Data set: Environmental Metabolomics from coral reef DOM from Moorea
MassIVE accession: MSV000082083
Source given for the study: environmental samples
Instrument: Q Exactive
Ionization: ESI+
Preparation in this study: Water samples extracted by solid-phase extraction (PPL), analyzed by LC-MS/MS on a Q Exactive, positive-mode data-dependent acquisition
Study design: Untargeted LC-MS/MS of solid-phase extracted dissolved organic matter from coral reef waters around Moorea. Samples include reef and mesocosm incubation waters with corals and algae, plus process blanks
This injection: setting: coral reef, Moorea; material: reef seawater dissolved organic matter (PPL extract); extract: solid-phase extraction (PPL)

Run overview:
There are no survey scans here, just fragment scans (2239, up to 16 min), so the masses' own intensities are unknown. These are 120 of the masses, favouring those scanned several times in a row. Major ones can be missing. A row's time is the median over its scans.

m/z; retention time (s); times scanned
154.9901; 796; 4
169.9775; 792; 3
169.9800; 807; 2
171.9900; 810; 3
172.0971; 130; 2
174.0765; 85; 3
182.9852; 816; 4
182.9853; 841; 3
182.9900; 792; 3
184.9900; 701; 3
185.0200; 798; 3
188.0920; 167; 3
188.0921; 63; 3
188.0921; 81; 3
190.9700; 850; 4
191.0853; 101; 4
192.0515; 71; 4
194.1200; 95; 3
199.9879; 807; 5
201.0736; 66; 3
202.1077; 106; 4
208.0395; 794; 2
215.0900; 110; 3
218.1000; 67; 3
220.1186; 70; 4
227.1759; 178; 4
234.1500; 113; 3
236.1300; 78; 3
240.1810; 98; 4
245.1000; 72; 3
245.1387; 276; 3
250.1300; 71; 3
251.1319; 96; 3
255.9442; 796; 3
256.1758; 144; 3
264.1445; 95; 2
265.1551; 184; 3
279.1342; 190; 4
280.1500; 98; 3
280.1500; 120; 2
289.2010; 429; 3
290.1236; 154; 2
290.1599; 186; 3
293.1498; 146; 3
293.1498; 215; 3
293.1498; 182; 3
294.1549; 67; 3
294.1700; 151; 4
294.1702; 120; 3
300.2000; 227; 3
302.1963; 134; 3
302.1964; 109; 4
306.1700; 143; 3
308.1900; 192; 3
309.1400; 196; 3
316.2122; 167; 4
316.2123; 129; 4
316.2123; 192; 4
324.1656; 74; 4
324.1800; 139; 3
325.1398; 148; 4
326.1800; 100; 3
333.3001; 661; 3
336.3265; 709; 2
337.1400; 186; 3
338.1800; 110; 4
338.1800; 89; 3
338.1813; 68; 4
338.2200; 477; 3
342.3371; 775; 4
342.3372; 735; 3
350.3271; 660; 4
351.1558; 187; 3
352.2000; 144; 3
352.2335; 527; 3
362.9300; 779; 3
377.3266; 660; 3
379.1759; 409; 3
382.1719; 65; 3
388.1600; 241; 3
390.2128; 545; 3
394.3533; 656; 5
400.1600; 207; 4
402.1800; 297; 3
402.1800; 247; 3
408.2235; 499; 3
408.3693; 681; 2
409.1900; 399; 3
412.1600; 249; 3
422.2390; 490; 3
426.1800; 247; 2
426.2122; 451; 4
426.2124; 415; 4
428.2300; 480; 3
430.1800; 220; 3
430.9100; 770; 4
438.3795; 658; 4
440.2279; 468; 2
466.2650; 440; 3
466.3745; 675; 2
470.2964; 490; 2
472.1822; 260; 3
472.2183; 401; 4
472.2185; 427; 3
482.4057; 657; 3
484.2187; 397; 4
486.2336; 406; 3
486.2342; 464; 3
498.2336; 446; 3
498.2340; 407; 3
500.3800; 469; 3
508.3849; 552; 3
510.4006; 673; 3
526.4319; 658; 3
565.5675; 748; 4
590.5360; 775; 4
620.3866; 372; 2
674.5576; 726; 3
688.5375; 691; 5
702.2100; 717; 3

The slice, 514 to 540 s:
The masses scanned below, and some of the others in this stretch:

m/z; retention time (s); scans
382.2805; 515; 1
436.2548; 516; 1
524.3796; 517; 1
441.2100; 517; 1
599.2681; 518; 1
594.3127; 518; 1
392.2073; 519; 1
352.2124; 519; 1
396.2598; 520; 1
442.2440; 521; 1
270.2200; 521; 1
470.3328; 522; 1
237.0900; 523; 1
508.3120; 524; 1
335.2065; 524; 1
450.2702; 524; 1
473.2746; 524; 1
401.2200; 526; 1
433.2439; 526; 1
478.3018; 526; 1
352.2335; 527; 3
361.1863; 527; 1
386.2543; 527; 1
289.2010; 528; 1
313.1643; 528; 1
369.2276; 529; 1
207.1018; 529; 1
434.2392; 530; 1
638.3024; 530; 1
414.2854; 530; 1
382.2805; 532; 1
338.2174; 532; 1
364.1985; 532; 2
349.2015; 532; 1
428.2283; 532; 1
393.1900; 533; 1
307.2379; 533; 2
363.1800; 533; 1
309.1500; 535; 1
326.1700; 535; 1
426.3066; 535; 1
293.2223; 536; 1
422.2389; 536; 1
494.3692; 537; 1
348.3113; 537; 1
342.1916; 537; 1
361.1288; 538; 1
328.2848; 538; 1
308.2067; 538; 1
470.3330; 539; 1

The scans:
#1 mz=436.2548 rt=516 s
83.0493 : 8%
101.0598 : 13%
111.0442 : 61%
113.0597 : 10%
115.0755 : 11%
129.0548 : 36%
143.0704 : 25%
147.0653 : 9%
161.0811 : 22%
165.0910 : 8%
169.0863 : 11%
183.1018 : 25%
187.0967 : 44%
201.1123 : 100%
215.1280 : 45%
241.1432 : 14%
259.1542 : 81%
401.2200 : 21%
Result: Likely (AA-BD)2 linear, O=C(O)CCCCC(=O)OCCCCOC(=O)CCCCC(=O)OCCCCO or a close isomer (C20H34O9, [M+NH4]+). (p = 0.86).
Peak formulas, by exact mass:
- m/z 83.0493 C5H7O+
- m/z 101.0598 C5H9O2+
- m/z 111.0442 C6H7O2+
- m/z 113.0597 C6H9O2+
- m/z 115.0755 C6H11O2+
- m/z 129.0548 C6H9O3+
- m/z 143.0704 C7H11O3+
- m/z 147.0653 C6H11O4+
- m/z 161.0811 C7H13O4+
- m/z 165.0910 C10H13O2+
- m/z 169.0863 C9H13O3+
- m/z 183.1018 C10H15O3+
- m/z 187.0967 C9H15O4+
- m/z 201.1123 C10H17O4+
- m/z 215.1280 C11H19O4+
- m/z 241.1432 C13H21O4+
- m/z 259.1542 C13H23O5+

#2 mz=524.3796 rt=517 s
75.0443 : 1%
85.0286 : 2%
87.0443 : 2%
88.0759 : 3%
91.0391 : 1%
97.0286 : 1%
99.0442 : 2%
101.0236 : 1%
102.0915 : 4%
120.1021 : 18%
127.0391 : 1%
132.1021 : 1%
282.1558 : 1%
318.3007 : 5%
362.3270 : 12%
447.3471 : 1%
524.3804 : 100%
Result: Precursor loses C6H10O5 to 362.3270. Candidate ion formulas, none certain: C26H54NO9+, score 0.80. If C26H54NO9+: peaks explained: 362.3270 C20H44NO4+, 318.3007 C18H40NO3+, 282.1558 C11H24NO7+, 127.0391 C6H7O3+, 101.0236 C4H5O3+, 99.0442 C5H7O2+, 97.0286 C5H5O2+, 91.0391 C3H7O3+, 87.0443 C4H7O2+, 85.0286 C4H5O2+, 75.0443 C3H7O2+.

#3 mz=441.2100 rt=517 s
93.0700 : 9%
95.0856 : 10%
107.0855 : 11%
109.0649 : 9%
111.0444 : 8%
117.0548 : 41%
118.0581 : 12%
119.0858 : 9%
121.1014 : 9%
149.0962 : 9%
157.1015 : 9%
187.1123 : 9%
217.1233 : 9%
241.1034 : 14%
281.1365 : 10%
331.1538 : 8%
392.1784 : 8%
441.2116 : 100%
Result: Comes out with scan 1, and together they fit one molecule, C20H34O9, as [M+NH4]+ there and [M+Na]+ here. [M+Na]+ of C20H34O9; a weak lead is (AA-BD)2 linear, O=C(O)CCCCC(=O)OCCCCOC(=O)CCCCC(=O)OCCCCO or something close to it. This ion alone may not settle the call. (p = 0.65).
Peak formulas, by exact mass:
- m/z 93.0700 C7H9+
- m/z 95.0856 C7H11+
- m/z 107.0855 C8H11+
- m/z 109.0649 C7H9O+
- m/z 111.0444 C6H7O2+
- m/z 117.0548 C5H9O3+
- m/z 119.0858 C9H11+
- m/z 121.1014 C9H13+
- m/z 149.0962 C10H13O+
- m/z 157.1015 C12H13+
- m/z 187.1123 C13H15O+
- m/z 217.1233 C14H17O2+
- m/z 281.1365 C13H22NaO5+
- m/z 331.1538 C19H23O5+
- m/z 441.2116 C20H34NaO9+ (precursor)

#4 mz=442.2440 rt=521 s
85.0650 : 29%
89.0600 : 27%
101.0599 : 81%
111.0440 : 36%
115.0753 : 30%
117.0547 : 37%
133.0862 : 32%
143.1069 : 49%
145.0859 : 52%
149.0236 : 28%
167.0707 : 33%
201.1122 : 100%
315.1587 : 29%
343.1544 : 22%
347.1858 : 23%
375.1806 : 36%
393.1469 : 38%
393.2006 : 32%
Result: Ion formula probably C22H36NO8+. (p = 0.81).
Peak formulas, by exact mass:
- m/z 85.0650 C5H9O+
- m/z 89.0600 C4H9O2+
- m/z 101.0599 C5H9O2+
- m/z 111.0440 C6H7O2+
- m/z 115.0753 C6H11O2+
- m/z 117.0547 C5H9O3+
- m/z 133.0862 C6H13O3+
- m/z 143.1069 C8H15O2+
- m/z 145.0859 C7H13O3+
- m/z 149.0236 C8H5O3+
- m/z 167.0707 C9H11O3+
- m/z 201.1122 C10H17O4+
- m/z 315.1587 C19H23O4+
- m/z 343.1544 C20H23O5+
- m/z 347.1858 C20H27O5+
- m/z 375.1806 C21H27O6+

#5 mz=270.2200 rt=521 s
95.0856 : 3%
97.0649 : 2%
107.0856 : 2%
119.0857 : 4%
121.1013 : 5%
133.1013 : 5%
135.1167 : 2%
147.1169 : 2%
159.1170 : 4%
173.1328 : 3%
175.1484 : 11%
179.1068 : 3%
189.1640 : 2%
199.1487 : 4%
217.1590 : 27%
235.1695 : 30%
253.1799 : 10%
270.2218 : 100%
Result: Low-mass fragments fit 173.1328 C13H17+, 159.1170 C12H15+, 147.1169 C11H15+, 135.1167 C10H15+, 133.1013 C10H13+, 121.1013 C9H13+, 119.0857 C9H11+, 107.0856 C8H11+, 95.0856 C7H11+.

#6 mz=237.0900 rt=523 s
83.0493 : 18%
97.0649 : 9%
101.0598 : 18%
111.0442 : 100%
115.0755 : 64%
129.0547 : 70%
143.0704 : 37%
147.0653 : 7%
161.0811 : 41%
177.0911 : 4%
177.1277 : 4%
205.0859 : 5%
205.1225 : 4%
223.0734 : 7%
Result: Ion formula probably C10H18ClO4+. (p = 0.64).
Peak formulas, by exact mass:
- m/z 83.0493 C5H7O+
- m/z 97.0649 C6H9O+
- m/z 101.0598 C5H9O2+
- m/z 111.0442 C6H7O2+
- m/z 115.0755 C6H11O2+
- m/z 129.0547 C6H9O3+
- m/z 143.0704 C7H11O3+ loss of C3H7ClO
- m/z 147.0653 C6H11O4+ loss of C4H7Cl
- m/z 161.0811 C7H13O4+ loss of C3H5Cl
- m/z 223.0734 C9H16ClO4+ loss of CH2

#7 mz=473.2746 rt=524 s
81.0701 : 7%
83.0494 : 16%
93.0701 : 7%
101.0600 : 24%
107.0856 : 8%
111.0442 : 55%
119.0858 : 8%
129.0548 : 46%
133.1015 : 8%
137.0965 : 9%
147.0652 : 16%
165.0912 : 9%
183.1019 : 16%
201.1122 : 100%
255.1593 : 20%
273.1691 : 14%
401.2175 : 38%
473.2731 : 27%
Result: Ion formula probably C24H41O9+. (p = 0.67).
Peak formulas, by exact mass:
- m/z 81.0701 C6H9+
- m/z 83.0494 C5H7O+
- m/z 93.0701 C7H9+
- m/z 101.0600 C5H9O2+
- m/z 107.0856 C8H11+
- m/z 111.0442 C6H7O2+
- m/z 119.0858 C9H11+
- m/z 129.0548 C6H9O3+
- m/z 133.1015 C10H13+
- m/z 137.0965 C9H13O+
- m/z 147.0652 C6H11O4+
- m/z 165.0912 C10H13O2+
- m/z 183.1019 C10H15O3+
- m/z 201.1122 C10H17O4+
- m/z 255.1593 C14H23O4+
- m/z 273.1691 C14H25O5+
- m/z 401.2175 C20H33O8+ loss of C4H8O
- m/z 473.2731 C24H41O9+ (precursor)

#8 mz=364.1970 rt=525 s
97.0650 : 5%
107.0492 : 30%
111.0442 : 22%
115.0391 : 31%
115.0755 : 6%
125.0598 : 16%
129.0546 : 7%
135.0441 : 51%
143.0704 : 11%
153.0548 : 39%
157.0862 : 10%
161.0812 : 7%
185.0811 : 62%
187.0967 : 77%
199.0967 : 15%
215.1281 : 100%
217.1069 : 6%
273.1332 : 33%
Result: Ion formula probably C16H30NO8+. (p = 0.81).
Peak formulas, by exact mass:
- m/z 97.0650 C6H9O+
- m/z 107.0492 C7H7O+
- m/z 111.0442 C6H7O2+
- m/z 115.0391 C5H7O3+
- m/z 115.0755 C6H11O2+
- m/z 125.0598 C7H9O2+
- m/z 129.0546 C6H9O3+
- m/z 135.0441 C8H7O2+
- m/z 143.0704 C7H11O3+
- m/z 153.0548 C8H9O3+
- m/z 157.0862 C8H13O3+
- m/z 161.0812 C7H13O4+
- m/z 185.0811 C9H13O4+
- m/z 187.0967 C9H15O4+
- m/z 199.0967 C10H15O4+
- m/z 215.1281 C11H19O4+
- m/z 217.1069 C10H17O5+
- m/z 273.1332 C13H21O6+ loss of C3H9NO2

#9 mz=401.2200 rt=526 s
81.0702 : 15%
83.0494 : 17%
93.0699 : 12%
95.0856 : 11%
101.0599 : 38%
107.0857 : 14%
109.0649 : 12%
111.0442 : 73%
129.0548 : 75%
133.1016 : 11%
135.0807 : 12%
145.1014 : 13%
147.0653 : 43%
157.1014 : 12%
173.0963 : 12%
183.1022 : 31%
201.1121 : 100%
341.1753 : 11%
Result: The ion at 201.1121 would be the monomer if this is a proton-bound dimer. Low-mass fragments fit 157.1014 C12H13+, 147.0653 C6H11O4+, 145.1014 C11H13+, 135.0807 C9H11O+, 133.1016 C10H13+, 129.0548 C6H9O3+, 111.0442 C6H7O2+, 109.0649 C7H9O+, 107.0857 C8H11+, 101.0599 C5H9O2+, 95.0856 C7H11+, 93.0699 C7H9+, 83.0494 C5H7O+, 81.0702 C6H9+. Candidate ion formulas, none certain: C21H29N4O4+, score 0.08.

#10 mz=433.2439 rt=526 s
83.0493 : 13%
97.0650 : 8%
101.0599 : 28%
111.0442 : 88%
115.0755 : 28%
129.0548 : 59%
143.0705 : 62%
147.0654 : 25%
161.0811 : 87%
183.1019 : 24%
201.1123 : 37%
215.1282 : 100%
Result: C21H37O9+; most likely C21H36O9 as [M+H]+. No structure assigned. (p = 0.74).
Peak formulas, by exact mass:
- m/z 83.0493 C5H7O+
- m/z 97.0650 C6H9O+
- m/z 101.0599 C5H9O2+
- m/z 111.0442 C6H7O2+
- m/z 115.0755 C6H11O2+
- m/z 129.0548 C6H9O3+
- m/z 143.0705 C7H11O3+
- m/z 147.0654 C6H11O4+
- m/z 161.0811 C7H13O4+
- m/z 183.1019 C10H15O3+
- m/z 201.1123 C10H17O4+
- m/z 215.1282 C11H19O4+

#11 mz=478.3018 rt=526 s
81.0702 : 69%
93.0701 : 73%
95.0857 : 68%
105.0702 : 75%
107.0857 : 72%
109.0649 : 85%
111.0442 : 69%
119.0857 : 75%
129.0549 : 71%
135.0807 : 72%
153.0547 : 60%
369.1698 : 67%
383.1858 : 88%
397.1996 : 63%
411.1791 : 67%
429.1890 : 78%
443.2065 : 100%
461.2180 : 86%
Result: C23H44NO9+; most likely C23H40O9 as [M+NH4]+. No structure assigned. A better scan would help confirm this. (p = 0.91).
Peak formulas, by exact mass:
- m/z 81.0702 C6H9+
- m/z 93.0701 C7H9+
- m/z 95.0857 C7H11+
- m/z 105.0702 C8H9+
- m/z 107.0857 C8H11+
- m/z 109.0649 C7H9O+
- m/z 111.0442 C6H7O2+
- m/z 119.0857 C9H11+
- m/z 129.0549 C6H9O3+
- m/z 135.0807 C9H11O+
- m/z 153.0547 C8H9O3+

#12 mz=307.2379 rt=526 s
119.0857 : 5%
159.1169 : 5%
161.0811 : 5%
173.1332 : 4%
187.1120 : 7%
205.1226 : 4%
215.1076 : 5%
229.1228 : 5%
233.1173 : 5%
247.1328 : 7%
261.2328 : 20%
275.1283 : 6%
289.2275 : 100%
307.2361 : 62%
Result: Precursor loses H2O to 289.2275, CH2O2 to 261.2328. Candidate ion formulas, none certain: C18H31N2O2+, score 0.92. The first would be C18H30N2O2 as [M+H]+. If C18H31N2O2+: peaks explained: 289.2275 C18H29N2O+, 261.2328 C17H29N2+, 205.1226 C13H17O2+, 173.1332 C13H17+, 159.1169 C12H15+, 119.0857 C9H11+.

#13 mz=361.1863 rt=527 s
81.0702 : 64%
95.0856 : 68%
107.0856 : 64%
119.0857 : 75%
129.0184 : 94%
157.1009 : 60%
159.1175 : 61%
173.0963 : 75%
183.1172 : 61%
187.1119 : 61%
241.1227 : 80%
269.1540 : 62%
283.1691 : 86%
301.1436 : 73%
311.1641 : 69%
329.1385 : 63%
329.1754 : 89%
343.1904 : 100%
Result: C17H29O8+; most likely C17H28O8 as [M+H]+. No structure assigned. A better scan would help confirm this. (p = 0.87).
Peak formulas, by exact mass:
- m/z 81.0702 C6H9+
- m/z 95.0856 C7H11+
- m/z 107.0856 C8H11+
- m/z 119.0857 C9H11+
- m/z 129.0184 C5H5O4+
- m/z 157.1009 C12H13+
- m/z 159.1175 C12H15+
- m/z 173.0963 C12H13O+
- m/z 183.1172 C14H15+
- m/z 187.1119 C13H15O+
- m/z 241.1227 C16H17O2+

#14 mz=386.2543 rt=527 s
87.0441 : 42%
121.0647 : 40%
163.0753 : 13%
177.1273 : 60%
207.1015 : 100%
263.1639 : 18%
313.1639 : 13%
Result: [M+NH4]+ of C20H32O6, probably Cc1cc(CCC(=O)OCCOCCOCCO)cc(C(C)(C)C)c1O. (p = 0.80).
Peak formulas, by exact mass:
- m/z 87.0441 C4H7O2+
- m/z 121.0647 C8H9O+
- m/z 163.0753 C10H11O2+
- m/z 177.1273 C12H17O+ (*Cc1cc(C)c(O)c(C(C)(C)C)c1)
- m/z 207.1015 C12H15O3+
- m/z 313.1639 C16H25O6+ (*c1cc(CCC(=O)OCCOCCOCCO)cc(C)c1O)
Chance of each structure for C20H32O6 [M+NH4]+:
- Cc1cc(CCC(=O)OCCOCCOCCO)cc(C(C)(C)C)c1O, p=0.80
- none of these, p=0.20

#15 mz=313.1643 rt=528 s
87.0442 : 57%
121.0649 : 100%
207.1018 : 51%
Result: C16H25O6+; most likely C16H24O6 as [M+H]+. No structure assigned. (p = 0.85).
Peak formulas, by exact mass:
- m/z 87.0442 C4H7O2+
- m/z 121.0649 C8H9O+
- m/z 207.1018 C12H15O3+
Chance of each structure for C16H24O6 [M+H]+:
- COc1ccc(CCC(=O)OCCOCCOCCO)cc1 (in silico), p=0.16
- none of these, p=0.84

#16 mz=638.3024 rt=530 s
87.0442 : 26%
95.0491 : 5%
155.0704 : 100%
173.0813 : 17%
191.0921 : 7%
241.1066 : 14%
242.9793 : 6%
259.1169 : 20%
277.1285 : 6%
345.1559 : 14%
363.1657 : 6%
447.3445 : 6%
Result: [M+NH4]+ of C28H44O15, probably CC(O)CC(=O)OC(C)CC(=O)OC(C)CC(=O)OC(C)CC(=O)OC(C)CC(=O)OC(C)CC(=O)OC(C)CC(=O)O. (p = 0.73). Likely class: Carboxylic acids and derivatives.
Peak formulas, by exact mass:
- m/z 87.0442 C4H7O2+
- m/z 95.0491 C6H7O+
- m/z 155.0704 C8H11O3+
- m/z 173.0813 C8H13O4+
- m/z 191.0921 C8H15O5+
- m/z 241.1066 C12H17O5+
- m/z 277.1285 C12H21O7+
- m/z 345.1559 C16H25O8+
- m/z 363.1657 C16H27O9+
Chance of each structure for C28H44O15 [M+NH4]+:
- CC(O)CC(=O)OC(C)CC(=O)OC(C)CC(=O)OC(C)CC(=O)OC(C)CC(=O)OC(C)CC(=O)OC(C)CC(=O)O, p=0.73
- none of these, p=0.27

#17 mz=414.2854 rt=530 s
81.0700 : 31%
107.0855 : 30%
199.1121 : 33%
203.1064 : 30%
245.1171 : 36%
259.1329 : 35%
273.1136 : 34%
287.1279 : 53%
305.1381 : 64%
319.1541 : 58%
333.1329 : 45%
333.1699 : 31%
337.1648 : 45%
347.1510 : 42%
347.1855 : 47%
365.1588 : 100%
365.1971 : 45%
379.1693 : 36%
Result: Ion formula probably C22H40NO6+. A better scan would help confirm this. Much of the strong signal is not assigned to this ion.

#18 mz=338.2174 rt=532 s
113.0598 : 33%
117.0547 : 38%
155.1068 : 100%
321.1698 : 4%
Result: C15H32NO7+; most likely C15H28O7 as [M+NH4]+. No structure assigned. A better scan would help confirm this. (p = 0.73).
Peak formulas, by exact mass:
- m/z 113.0598 C6H9O2+
- m/z 117.0547 C5H9O3+
- m/z 155.1068 C9H15O2+

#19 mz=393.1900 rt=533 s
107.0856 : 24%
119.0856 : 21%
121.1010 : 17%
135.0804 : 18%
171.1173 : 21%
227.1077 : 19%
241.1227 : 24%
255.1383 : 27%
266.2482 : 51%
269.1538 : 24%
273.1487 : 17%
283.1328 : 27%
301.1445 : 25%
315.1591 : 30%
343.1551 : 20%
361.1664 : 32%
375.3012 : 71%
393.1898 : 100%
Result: C21H29O7+; most likely C21H28O7 as [M+H]+. No structure assigned. (p = 0.79).
Peak formulas, by exact mass:
- m/z 107.0856 C8H11+
- m/z 119.0856 C9H11+
- m/z 121.1010 C9H13+
- m/z 135.0804 C9H11O+
- m/z 171.1173 C13H15+
- m/z 227.1077 C15H15O2+
- m/z 241.1227 C16H17O2+
- m/z 255.1383 C17H19O2+
- m/z 269.1538 C18H21O2+
- m/z 273.1487 C17H21O3+
- m/z 283.1328 C18H19O3+
- m/z 301.1445 C18H21O4+ loss of C3H8O3
- m/z 315.1591 C19H23O4+ loss of C2H6O3
- m/z 343.1551 C20H23O5+
- m/z 361.1664 C20H25O6+ loss of CH4O
- m/z 393.1898 C21H29O7+ (precursor)

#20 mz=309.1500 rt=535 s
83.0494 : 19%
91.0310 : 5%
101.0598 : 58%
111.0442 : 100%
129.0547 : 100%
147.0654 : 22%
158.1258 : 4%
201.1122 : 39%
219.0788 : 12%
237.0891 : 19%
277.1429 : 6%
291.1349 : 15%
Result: Low-mass fragments fit 147.0654 C6H11O4+, 111.0442 C6H7O2+, 101.0598 C5H9O2+, 83.0494 C5H7O+.

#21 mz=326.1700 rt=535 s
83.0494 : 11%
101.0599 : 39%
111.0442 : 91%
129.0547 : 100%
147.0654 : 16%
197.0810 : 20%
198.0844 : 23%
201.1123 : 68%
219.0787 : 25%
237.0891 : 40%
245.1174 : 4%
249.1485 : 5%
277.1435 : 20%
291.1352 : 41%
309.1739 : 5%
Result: Low-mass fragments fit 147.0654 C6H11O4+, 129.0547 C6H9O3+, 111.0442 C6H7O2+, 101.0599 C5H9O2+, 83.0494 C5H7O+.

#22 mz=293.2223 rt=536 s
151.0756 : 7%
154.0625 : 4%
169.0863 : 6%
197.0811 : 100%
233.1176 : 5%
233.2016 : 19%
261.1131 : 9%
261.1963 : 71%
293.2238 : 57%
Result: Ion formula probably C17H29N2O2+. A better scan would help confirm this.

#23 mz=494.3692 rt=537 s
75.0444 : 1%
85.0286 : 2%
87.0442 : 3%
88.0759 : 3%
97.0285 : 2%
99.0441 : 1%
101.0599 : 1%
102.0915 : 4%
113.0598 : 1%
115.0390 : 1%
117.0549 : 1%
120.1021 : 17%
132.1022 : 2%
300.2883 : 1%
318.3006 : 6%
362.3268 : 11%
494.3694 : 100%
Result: Precursor loses C5H8O4 to 362.3268. Candidate ion formulas, none certain: C25H52NO8+, score 0.81. If C25H52NO8+: fragment formulas: 362.3268 C20H44NO4+, 318.3006 C18H40NO3+, 117.0549 C5H9O3+, 115.0390 C5H7O3+, 113.0598 C6H9O2+, 101.0599 C5H9O2+, 99.0441 C5H7O2+, 97.0285 C5H5O2+, 87.0442 C4H7O2+, 85.0286 C4H5O2+, 75.0444 C3H7O2+.

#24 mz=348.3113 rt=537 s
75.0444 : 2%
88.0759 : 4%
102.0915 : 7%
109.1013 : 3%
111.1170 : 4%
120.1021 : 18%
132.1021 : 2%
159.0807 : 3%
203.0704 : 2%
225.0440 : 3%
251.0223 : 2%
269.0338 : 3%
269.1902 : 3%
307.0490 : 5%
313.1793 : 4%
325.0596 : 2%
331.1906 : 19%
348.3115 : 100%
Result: C19H42NO4+; most likely C19H42NO4 as [M]+. No structure assigned.

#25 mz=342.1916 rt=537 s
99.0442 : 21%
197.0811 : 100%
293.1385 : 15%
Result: C17H28NO6+; most likely C17H24O6 as [M+NH4]+. No structure assigned. (p = 0.99).
Peak formulas, by exact mass:
- m/z 99.0442 C5H7O2+
- m/z 197.0811 C10H13O4+
- m/z 293.1385 C16H21O5+
Chance of each structure for C17H24O6 [M+NH4]+:
- COC(=O)CCC(C)=CCc1c(C)c(O)c(OC)c(OC)c1O, p=0.34
- COc1c(O)c(C)c2c(c1OC)OC(C)(CCCCC(=O)O)C2, p=0.07
- none of these, p=0.59

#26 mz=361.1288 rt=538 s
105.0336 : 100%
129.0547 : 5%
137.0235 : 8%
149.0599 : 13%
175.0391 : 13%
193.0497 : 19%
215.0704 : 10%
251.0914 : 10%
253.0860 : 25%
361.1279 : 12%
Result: Ion formula C19H21O7+; adduct and structure open. (p = 1.00).
Peak formulas, by exact mass:
- m/z 105.0336 C7H5O+
- m/z 129.0547 C6H9O3+
- m/z 137.0235 C7H5O3+
- m/z 149.0599 C9H9O2+
- m/z 175.0391 C10H7O3+
- m/z 193.0497 C10H9O4+
- m/z 215.0704 C13H11O3+
- m/z 251.0914 C13H15O5+
- m/z 253.0860 C16H13O3+
- m/z 361.1279 C19H21O7+ (precursor)

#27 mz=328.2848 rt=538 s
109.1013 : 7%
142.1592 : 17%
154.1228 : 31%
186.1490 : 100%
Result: Ion formula probably C19H38NO3+. (p = 0.88).
Peak formulas, by exact mass:
- m/z 109.1013 C8H13+
- m/z 142.1592 C9H20N+
- m/z 154.1228 C9H16NO+
- m/z 186.1490 C10H20NO2+

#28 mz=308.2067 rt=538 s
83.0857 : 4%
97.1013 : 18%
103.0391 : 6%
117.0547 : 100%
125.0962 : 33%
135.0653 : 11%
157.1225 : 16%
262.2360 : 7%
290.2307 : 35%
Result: C14H30NO6+; most likely C14H26O6 as [M+NH4]+. No structure assigned. (p = 0.97).
Peak formulas, by exact mass:
- m/z 83.0857 C6H11+
- m/z 97.1013 C7H13+
- m/z 103.0391 C4H7O3+
- m/z 117.0547 C5H9O3+
- m/z 125.0962 C8H13O+
- m/z 135.0653 C5H11O4+
- m/z 157.1225 C9H17O2+

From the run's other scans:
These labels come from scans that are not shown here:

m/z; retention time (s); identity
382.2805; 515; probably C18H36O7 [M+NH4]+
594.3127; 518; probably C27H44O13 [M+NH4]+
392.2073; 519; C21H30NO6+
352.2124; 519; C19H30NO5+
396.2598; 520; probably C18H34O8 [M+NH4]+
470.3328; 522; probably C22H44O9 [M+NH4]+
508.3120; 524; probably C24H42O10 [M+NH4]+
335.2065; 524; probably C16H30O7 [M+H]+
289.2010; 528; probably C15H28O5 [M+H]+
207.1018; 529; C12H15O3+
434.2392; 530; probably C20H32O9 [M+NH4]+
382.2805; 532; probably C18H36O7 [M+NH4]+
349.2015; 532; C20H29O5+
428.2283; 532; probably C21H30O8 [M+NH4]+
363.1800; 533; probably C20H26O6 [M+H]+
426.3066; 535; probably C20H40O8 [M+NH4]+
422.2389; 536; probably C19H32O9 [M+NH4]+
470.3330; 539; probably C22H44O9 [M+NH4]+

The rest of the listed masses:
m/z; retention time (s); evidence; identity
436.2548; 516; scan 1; likely (AA-BD)2 linear or an isomer, C20H34O9 [M+NH4]+, usually a lab contaminant
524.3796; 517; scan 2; no label
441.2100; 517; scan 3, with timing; probably [M+Na]+ of the molecule that gives 436.2548 (likely (AA-BD)2 linear or an isomer), usually a lab contaminant
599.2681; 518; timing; probably [M+Na]+ of the molecule that gives 594.3127 (C27H44O13)
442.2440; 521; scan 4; tentatively C22H36NO8+
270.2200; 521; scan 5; no label
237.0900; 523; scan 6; tentatively C10H18ClO4+
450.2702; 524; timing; probably [M+NH4]+ of the molecule that gives 433.2439 (C21H36O9)
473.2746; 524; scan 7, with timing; probably [M+H-H2O]+ of the molecule that gives 508.3120 (C24H42O10)
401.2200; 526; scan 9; no label
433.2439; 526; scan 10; probably C21H36O9 [M+H]+
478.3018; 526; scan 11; probably C23H40O9 [M+NH4]+
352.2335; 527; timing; probably [M+NH4]+ of the molecule that gives 335.2065 (C16H30O7)
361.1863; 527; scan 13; probably C17H28O8 [M+H]+
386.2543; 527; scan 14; likely Cc1cc(CCC(=O)OCCOCCOCCO)cc(C(C)(C)C)c1O, C20H32O6 [M+NH4]+, usually a lab contaminant
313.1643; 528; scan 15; probably C16H24O6 [M+H]+
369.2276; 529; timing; probably [M+H]+ of the molecule that gives 386.2543 (likely Cc1cc(CCC(=O)OCCOCCOCCO)cc(C(C)(C)C)c1O), usually a lab contaminant
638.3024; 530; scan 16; likely CC(O)CC(=O)OC(C)CC(=O)OC(C)CC(=O)OC(C)CC(=O)OC(C)CC(=O)OC(C)CC(=O)OC(C)CC(=O)O, C28H44O15 [M+NH4]+, usually a lab contaminant
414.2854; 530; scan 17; tentatively C22H40NO6+ (the spectrum may be mixed)
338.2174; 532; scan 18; probably C15H28O7 [M+NH4]+
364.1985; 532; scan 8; tentatively C16H30NO8+
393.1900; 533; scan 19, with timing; probably [M+H-H2O]+ of the molecule that gives 428.2283 (C21H30O8)
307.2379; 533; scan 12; no label
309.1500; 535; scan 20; no label
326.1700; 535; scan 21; no label
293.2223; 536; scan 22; tentatively C17H29N2O2+
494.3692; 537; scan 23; no label
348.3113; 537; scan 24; probably C19H42NO4 [M]+
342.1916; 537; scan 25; probably C17H24O6 [M+NH4]+
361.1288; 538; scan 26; C19H21O7+
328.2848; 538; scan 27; tentatively C19H38NO3+
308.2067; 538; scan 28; probably C14H26O6 [M+NH4]+

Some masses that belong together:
- At 516 s, 2 masses probably come from one molecule, likely (AA-BD)2 linear or an isomer (C20H34O9), usually a lab contaminant: 436.2548 [M+NH4]+ and 441.2100 [M+Na]+.
- At 518 s, 2 masses probably come from one molecule, C27H44O13: 594.3127 [M+NH4]+ and 599.2681 [M+Na]+.
- At 524 s, 2 masses probably come from one molecule, C24H42O10: 508.3120 [M+NH4]+ and 473.2746 [M+H-H2O]+.
- At 524 s, 2 masses probably come from one molecule, C16H30O7: 335.2065 [M+H]+ and 352.2335 [M+NH4]+.
- At 526 s, 2 masses probably come from one molecule, C21H36O9: 433.2439 [M+H]+ and 450.2702 [M+NH4]+.
- At 527 s, 2 masses probably come from one molecule, likely Cc1cc(CCC(=O)OCCOCCOCCO)cc(C(C)(C)C)c1O (C20H32O6), usually a lab contaminant: 386.2543 [M+NH4]+ and 369.2276 [M+H]+.
- At 532 s, 2 masses probably come from one molecule, C21H30O8: 428.2283 [M+NH4]+ and 393.1900 [M+H-H2O]+.